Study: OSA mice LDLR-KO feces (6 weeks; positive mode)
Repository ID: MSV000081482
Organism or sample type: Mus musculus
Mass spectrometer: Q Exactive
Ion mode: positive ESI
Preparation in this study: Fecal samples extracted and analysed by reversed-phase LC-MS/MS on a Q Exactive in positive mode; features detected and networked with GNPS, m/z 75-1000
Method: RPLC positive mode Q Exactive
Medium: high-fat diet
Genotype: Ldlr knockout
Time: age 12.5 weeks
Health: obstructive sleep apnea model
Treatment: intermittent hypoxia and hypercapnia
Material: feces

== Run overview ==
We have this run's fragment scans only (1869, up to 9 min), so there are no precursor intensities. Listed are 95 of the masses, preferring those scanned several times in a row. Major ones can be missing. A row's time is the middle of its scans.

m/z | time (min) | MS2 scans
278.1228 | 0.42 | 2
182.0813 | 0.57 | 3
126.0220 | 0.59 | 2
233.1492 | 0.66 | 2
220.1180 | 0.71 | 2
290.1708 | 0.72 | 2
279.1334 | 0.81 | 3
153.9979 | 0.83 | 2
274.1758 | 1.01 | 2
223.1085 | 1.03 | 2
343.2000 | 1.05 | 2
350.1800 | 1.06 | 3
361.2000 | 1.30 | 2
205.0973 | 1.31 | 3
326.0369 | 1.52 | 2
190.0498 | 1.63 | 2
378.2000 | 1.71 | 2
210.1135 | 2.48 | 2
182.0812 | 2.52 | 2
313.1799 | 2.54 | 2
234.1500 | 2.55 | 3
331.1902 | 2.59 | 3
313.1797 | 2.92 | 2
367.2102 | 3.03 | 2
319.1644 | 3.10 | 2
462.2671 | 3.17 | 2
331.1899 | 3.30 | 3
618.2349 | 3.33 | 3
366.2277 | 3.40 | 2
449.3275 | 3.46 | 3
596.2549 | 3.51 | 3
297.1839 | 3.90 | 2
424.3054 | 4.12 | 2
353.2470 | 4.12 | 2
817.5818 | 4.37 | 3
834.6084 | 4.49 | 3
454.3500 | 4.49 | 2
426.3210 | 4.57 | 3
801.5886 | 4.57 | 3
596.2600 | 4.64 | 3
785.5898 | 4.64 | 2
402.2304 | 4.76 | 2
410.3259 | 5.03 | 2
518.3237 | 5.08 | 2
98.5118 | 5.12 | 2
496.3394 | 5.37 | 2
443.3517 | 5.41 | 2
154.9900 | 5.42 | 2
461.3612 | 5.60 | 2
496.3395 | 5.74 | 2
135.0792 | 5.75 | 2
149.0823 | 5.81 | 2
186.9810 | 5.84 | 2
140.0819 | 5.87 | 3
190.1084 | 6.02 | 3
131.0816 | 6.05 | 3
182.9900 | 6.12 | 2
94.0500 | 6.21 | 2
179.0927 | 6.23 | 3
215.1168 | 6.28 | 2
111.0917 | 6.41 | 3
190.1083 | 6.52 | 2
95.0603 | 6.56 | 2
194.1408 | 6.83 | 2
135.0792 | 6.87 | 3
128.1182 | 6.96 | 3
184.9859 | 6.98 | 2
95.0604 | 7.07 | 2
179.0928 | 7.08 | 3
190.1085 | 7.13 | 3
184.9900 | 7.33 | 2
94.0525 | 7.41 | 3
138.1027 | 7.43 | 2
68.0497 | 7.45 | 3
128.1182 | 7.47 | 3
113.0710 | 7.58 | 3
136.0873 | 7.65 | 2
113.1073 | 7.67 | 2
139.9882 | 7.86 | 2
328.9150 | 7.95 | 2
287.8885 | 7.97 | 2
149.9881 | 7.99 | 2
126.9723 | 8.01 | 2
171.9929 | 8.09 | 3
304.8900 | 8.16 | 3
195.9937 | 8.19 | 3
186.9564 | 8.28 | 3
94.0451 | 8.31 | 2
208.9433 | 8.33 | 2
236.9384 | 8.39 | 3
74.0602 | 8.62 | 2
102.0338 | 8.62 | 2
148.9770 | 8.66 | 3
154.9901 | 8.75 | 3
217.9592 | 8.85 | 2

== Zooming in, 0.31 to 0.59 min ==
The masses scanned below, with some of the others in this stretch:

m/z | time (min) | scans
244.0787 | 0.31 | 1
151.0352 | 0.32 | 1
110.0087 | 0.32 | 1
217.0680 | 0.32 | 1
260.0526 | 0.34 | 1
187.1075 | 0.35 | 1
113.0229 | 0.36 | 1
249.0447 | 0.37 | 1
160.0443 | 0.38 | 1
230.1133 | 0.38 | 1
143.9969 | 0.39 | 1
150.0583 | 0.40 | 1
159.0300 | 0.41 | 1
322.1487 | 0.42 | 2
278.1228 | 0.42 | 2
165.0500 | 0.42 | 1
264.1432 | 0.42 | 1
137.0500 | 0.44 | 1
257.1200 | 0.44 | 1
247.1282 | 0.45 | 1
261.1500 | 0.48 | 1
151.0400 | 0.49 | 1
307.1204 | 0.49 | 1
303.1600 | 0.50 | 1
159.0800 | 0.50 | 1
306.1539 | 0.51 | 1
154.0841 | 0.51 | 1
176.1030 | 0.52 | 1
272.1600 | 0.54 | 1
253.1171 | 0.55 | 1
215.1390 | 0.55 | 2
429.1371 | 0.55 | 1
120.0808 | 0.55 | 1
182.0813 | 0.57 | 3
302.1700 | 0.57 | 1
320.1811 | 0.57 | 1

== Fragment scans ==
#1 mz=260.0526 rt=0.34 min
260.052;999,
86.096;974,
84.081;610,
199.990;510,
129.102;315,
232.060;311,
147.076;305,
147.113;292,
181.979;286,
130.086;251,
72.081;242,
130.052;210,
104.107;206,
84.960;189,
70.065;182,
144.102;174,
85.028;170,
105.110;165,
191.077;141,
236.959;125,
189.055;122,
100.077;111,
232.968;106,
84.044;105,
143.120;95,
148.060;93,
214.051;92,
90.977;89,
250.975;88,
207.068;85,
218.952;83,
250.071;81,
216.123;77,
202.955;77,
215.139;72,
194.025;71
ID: Ion formula probably C8H15KNO6+. Another ion of the same compound would help confirm this.

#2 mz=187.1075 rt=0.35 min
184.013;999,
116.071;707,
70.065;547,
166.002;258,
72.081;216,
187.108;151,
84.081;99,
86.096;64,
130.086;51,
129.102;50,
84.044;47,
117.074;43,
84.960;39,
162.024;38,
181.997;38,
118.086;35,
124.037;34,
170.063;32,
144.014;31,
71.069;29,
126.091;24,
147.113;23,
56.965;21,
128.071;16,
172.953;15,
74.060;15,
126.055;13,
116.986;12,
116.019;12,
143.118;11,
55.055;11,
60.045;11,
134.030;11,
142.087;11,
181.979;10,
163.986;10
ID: Peaks explained: 116.071 C5H10NO2+, 72.081 C4H10N+, 70.065 C4H8N+. The ion is C8H15N2O3+. Estimated probability 1.00. Class: Carboxylic acids and derivatives.

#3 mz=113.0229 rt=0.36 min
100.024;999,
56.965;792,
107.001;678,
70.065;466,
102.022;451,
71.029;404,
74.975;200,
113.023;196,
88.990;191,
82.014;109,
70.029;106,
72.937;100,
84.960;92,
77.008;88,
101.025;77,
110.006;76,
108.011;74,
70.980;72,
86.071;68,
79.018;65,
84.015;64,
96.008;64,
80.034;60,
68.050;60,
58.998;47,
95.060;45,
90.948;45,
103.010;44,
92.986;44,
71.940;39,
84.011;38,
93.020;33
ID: Low-mass fragments fit 79.018 C5H3O+. Formula: undetermined. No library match.

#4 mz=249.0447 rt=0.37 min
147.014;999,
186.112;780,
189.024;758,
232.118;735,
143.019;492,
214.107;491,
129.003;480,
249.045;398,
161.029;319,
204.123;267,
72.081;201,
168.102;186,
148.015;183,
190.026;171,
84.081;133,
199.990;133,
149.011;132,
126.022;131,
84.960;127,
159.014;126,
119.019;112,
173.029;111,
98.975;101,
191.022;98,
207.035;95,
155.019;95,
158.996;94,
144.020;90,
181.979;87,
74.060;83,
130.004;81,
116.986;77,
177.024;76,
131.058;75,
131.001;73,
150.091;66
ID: Precursor loses C2H4O2 to 189.024. Formula: undetermined. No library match.

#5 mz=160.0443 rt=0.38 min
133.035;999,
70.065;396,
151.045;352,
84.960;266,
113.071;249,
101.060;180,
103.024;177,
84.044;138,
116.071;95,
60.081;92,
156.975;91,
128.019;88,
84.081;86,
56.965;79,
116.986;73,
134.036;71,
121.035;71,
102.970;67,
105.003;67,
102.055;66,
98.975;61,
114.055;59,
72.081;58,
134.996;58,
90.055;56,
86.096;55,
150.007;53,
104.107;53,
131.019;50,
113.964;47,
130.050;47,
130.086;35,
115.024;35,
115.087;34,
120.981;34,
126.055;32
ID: Precursor loses HCN to 133.035. Low-mass fragments fit 114.055 C5H8NO2+, 102.055 C4H8NO2+, 84.081 C5H10N+, 84.044 C4H6NO+, 70.065 C4H8N+. Often a marker: 70.065 (proline immonium); isomers are possible. Formula: undetermined. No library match.

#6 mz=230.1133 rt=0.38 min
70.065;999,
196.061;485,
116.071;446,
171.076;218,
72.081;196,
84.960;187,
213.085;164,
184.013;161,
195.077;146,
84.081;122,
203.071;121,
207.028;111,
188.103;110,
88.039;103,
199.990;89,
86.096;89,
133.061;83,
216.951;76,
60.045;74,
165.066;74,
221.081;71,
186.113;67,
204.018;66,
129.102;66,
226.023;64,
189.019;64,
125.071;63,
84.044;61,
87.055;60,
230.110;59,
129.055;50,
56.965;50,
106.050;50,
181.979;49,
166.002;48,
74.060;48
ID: Precursor loses H2O + NH3 to 195.077, C2H2O to 188.103. Peaks explained: 116.071 C5H10NO2+, 70.065 C4H8N+. [M+H]+ of C9H15N3O4; a weak lead is asparagylproline, NC(=O)CC(N)C(=O)N1CCCC1C(=O)O or something close to it. Estimated probability 0.54. Class: Carboxylic acids and derivatives.

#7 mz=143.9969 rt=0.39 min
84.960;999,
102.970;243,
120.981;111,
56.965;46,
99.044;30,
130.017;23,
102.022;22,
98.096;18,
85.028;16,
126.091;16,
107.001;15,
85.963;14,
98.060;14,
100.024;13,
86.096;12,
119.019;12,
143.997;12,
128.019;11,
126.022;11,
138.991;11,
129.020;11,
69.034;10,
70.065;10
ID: Probably not a sample metabolite as such: calcium adduct ion, CaC4H5N2Na+. Estimated probability 0.80.

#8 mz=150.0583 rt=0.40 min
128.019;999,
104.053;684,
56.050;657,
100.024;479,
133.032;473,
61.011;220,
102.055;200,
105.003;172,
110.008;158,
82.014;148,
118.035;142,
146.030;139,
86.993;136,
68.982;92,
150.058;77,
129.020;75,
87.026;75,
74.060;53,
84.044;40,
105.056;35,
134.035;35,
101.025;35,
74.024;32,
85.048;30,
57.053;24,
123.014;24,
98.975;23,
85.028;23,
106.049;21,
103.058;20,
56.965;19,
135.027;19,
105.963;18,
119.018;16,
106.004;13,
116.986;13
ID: Precursor loses NH3 to 133.032, CH2O2 to 104.053, CH4S to 102.055. Peaks explained: 104.053 C4H10NS+, 56.050 C3H6N+. The ion is C5H12NO2S+. Much of the strong signal is not assigned to this ion.

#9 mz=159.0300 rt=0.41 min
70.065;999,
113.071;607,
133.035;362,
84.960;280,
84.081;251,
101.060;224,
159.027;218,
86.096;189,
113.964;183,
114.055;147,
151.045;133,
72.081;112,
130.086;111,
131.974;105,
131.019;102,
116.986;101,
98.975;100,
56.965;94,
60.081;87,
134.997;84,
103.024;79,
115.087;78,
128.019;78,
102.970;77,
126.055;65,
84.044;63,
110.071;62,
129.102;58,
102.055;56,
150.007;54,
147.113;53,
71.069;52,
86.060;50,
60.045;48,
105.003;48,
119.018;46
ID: Low-mass fragments fit 84.044 C4H6NO+. Formula: undetermined. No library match.

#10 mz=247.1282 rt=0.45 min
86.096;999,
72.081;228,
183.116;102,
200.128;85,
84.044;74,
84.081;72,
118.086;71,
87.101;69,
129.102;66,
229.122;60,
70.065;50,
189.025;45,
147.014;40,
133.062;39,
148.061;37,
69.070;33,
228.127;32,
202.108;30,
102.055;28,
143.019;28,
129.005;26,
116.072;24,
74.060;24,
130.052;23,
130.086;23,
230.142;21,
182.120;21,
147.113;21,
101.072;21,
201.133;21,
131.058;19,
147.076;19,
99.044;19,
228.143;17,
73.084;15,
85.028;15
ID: Peaks explained: 129.102 C6H13N2O+, 118.086 C5H12NO2+, 86.096 C5H12N+, 84.081 C5H10N+, 84.044 C4H6NO+, 72.081 C4H10N+. Ion C10H19N2O5+, likely [M+H]+ of C10H18N2O5; structure open. Estimated probability 0.97. Class: Carboxylic acids and derivatives.
Candidates for C10H18N2O5 [M+H]+, with the chance of each: 0.13 Ile-Asp, CCC(C)C(N)C(=O)NC(CC(=O)O)C(=O)O; 0.11 Leu-Asp, CC(C)CC(N)C(=O)NC(CC(=O)O)C(=O)O; 0.07 Asp-Ile, CCC(C)C(NC(=O)C(N)CC(=O)O)C(=O)O; 0.69 none of these

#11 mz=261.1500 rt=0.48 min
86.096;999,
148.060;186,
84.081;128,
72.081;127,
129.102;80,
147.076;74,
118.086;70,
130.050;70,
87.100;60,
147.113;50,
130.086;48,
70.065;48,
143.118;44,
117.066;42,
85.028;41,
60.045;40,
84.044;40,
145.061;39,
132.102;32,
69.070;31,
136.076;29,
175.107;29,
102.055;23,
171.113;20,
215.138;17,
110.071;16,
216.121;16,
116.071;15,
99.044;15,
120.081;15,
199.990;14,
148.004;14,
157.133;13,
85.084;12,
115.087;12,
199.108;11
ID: Formula: undetermined. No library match.

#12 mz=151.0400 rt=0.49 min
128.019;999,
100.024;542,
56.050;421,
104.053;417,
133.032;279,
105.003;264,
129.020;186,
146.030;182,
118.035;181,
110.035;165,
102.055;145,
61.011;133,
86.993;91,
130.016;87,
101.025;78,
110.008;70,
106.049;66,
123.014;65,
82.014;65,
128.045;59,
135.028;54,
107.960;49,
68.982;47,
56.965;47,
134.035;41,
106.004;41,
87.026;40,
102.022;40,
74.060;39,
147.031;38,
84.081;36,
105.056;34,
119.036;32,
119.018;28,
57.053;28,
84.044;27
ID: Low-mass fragments fit 102.055 C4H8NO2+. Formula: undetermined. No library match.

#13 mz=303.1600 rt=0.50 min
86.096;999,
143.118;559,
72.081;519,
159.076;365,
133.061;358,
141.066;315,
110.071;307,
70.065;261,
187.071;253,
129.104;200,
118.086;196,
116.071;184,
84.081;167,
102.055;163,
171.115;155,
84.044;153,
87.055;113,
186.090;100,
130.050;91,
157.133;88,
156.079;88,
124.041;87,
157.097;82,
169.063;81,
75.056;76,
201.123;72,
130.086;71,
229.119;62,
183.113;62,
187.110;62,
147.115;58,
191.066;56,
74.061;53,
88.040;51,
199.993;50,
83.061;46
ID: Low-mass fragments fit 143.118 C7H15N2O+, 141.066 C6H9N2O2+, 86.096 C5H12N+, 72.081 C4H10N+, 70.065 C4H8N+. Often a marker: 86.096 (leucine or isoleucine immonium), 70.065 (proline immonium); isomers are possible. Formula: undetermined. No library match.

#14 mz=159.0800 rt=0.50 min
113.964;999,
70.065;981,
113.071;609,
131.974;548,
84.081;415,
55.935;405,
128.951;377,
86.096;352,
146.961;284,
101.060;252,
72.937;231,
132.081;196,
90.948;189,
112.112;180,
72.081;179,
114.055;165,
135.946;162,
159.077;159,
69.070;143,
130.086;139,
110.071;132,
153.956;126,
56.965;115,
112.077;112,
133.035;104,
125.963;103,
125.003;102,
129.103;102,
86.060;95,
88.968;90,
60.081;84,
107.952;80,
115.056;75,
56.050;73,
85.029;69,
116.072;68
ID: Low-mass fragments fit 112.112 C7H14N+, 86.096 C5H12N+, 84.081 C5H10N+, 69.070 C5H9+. Often a marker: 86.096 (leucine or isoleucine immonium), 84.081 (lysine or pipecolate immonium); isomers are possible. Formula: undetermined. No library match.

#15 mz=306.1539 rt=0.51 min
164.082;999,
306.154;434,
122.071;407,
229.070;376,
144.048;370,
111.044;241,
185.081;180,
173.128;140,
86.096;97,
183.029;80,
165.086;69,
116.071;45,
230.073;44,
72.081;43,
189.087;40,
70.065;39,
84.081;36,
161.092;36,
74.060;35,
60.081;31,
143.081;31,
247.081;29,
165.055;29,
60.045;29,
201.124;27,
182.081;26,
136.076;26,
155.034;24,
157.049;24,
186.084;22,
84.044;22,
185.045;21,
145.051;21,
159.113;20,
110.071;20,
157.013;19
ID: Ion formula probably C13H24NO7+. This scan alone may not settle the call.

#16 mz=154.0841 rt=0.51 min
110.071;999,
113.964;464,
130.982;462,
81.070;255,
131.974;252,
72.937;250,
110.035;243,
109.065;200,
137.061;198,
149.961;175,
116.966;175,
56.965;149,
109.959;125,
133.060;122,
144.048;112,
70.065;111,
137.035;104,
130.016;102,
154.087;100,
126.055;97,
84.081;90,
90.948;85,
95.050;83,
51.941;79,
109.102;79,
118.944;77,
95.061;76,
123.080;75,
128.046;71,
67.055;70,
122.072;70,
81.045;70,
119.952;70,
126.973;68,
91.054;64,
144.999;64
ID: Fragment formulas: 109.065 C7H9O+, 81.070 C6H9+. Ion formula probably C8H12NO2+.

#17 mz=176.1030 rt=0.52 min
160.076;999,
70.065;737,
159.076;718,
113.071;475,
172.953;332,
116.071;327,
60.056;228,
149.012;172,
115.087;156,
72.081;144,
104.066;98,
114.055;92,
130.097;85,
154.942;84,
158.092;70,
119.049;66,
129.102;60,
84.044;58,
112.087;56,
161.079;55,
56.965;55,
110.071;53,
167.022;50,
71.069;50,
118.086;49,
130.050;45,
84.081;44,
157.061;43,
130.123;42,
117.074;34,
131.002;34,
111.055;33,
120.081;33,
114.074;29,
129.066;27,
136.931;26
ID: Precursor loses NH3 to 159.076. Fragment formulas: 159.076 C6H11N2O3+, 113.071 C5H9N2O+, 70.065 C4H8N+. [M+H]+ of C6H13N3O3; best candidate, uncertain: Citrulline, NC(=O)NCCCC(N)C(=O)O. Estimated probability 0.57.
Candidates for C6H13N3O3 [M+H]+, with the chance of each: 0.57 Citrulline, NC(=O)NCCCC(N)C(=O)O; 0.43 none of these

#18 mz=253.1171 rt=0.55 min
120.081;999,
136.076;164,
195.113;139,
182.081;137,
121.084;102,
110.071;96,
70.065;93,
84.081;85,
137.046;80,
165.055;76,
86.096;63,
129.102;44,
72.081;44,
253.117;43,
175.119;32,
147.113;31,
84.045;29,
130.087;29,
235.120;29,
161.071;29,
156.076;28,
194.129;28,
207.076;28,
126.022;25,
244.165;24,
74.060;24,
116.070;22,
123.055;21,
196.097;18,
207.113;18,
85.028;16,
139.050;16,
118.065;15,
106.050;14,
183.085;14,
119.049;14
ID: Fragment formulas: 195.113 C10H15N2O2+, 136.076 C8H10NO+, 120.081 C8H10N+. [M+H]+ of C12H16N2O4; a weak lead is H-Phe-Ser-OH, NC(Cc1ccccc1)C(=O)NC(CO)C(=O)O or something close to it. Estimated probability 0.52.
Candidates for C12H16N2O4 [M+H]+, with the chance of each: 0.40 H-Phe-Ser-OH, NC(Cc1ccccc1)C(=O)NC(CO)C(=O)O; 0.07 CC(N)C(=O)NC(Cc1ccc(O)cc1)C(=O)O; 0.53 none of these

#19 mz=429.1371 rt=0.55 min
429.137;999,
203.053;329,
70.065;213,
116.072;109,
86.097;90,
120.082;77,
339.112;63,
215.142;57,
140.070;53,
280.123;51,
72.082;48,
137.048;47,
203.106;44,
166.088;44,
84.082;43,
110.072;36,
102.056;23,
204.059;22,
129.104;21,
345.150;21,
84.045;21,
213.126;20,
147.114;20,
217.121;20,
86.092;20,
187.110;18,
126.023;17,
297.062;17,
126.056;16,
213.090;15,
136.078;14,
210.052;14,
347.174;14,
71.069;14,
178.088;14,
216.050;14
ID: Low-mass fragments fit 102.056 C4H8NO2+, 86.097 C5H12N+, 84.082 C5H10N+, 72.082 C4H10N+, 70.065 C4H8N+. Often a marker: 86.097 (leucine or isoleucine immonium), 70.065 (proline immonium); isomers are possible. Formula: undetermined. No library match.

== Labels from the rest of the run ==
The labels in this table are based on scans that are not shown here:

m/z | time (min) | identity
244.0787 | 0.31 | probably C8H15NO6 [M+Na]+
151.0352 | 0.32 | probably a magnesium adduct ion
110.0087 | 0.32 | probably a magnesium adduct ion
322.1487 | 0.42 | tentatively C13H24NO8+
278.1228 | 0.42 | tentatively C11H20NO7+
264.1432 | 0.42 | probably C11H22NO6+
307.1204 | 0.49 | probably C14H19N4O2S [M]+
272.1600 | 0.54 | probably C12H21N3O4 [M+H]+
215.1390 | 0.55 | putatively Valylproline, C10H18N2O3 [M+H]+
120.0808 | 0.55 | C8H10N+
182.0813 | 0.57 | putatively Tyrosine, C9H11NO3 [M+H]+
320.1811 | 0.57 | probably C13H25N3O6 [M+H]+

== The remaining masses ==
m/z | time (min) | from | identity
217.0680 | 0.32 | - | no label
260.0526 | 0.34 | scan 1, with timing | probably [M+K]+ of the molecule that gives 244.0787 (C8H15NO6)
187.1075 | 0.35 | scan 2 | C8H15N2O3+
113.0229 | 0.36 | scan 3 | no label
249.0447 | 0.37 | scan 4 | no label
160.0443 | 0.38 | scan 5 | no label
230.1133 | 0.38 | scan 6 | tentatively asparagylproline or an isomer, C9H15N3O4 [M+H]+
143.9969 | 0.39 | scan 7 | probably a calcium adduct ion
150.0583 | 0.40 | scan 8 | probably C5H12NO2S+ (the spectrum may be mixed)
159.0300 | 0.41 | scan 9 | no label
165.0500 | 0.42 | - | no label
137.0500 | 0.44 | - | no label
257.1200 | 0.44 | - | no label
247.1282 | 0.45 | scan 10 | probably C10H18N2O5 [M+H]+
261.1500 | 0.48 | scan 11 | no label
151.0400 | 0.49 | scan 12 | no label
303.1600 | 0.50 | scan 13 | no label
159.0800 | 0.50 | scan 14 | no label
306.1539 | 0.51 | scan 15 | tentatively C13H24NO7+
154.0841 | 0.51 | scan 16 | tentatively C8H12NO2+
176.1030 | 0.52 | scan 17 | tentatively Citrulline, C6H13N3O3 [M+H]+
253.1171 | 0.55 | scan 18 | tentatively H-Phe-Ser-OH or an isomer, C12H16N2O4 [M+H]+
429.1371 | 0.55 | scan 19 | no label
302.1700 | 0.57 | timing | probably [M+H-H2O]+ of the molecule that gives 320.1811 (C13H25N3O6)

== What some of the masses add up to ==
- At 0.31 min, 2 masses probably come from one molecule, C8H15NO6: 244.0787 [M+Na]+ and 260.0526 [M+K]+.
- At 0.57 min, 2 masses probably come from one molecule, C13H25N3O6: 320.1811 [M+H]+ and 302.1700 [M+H-H2O]+.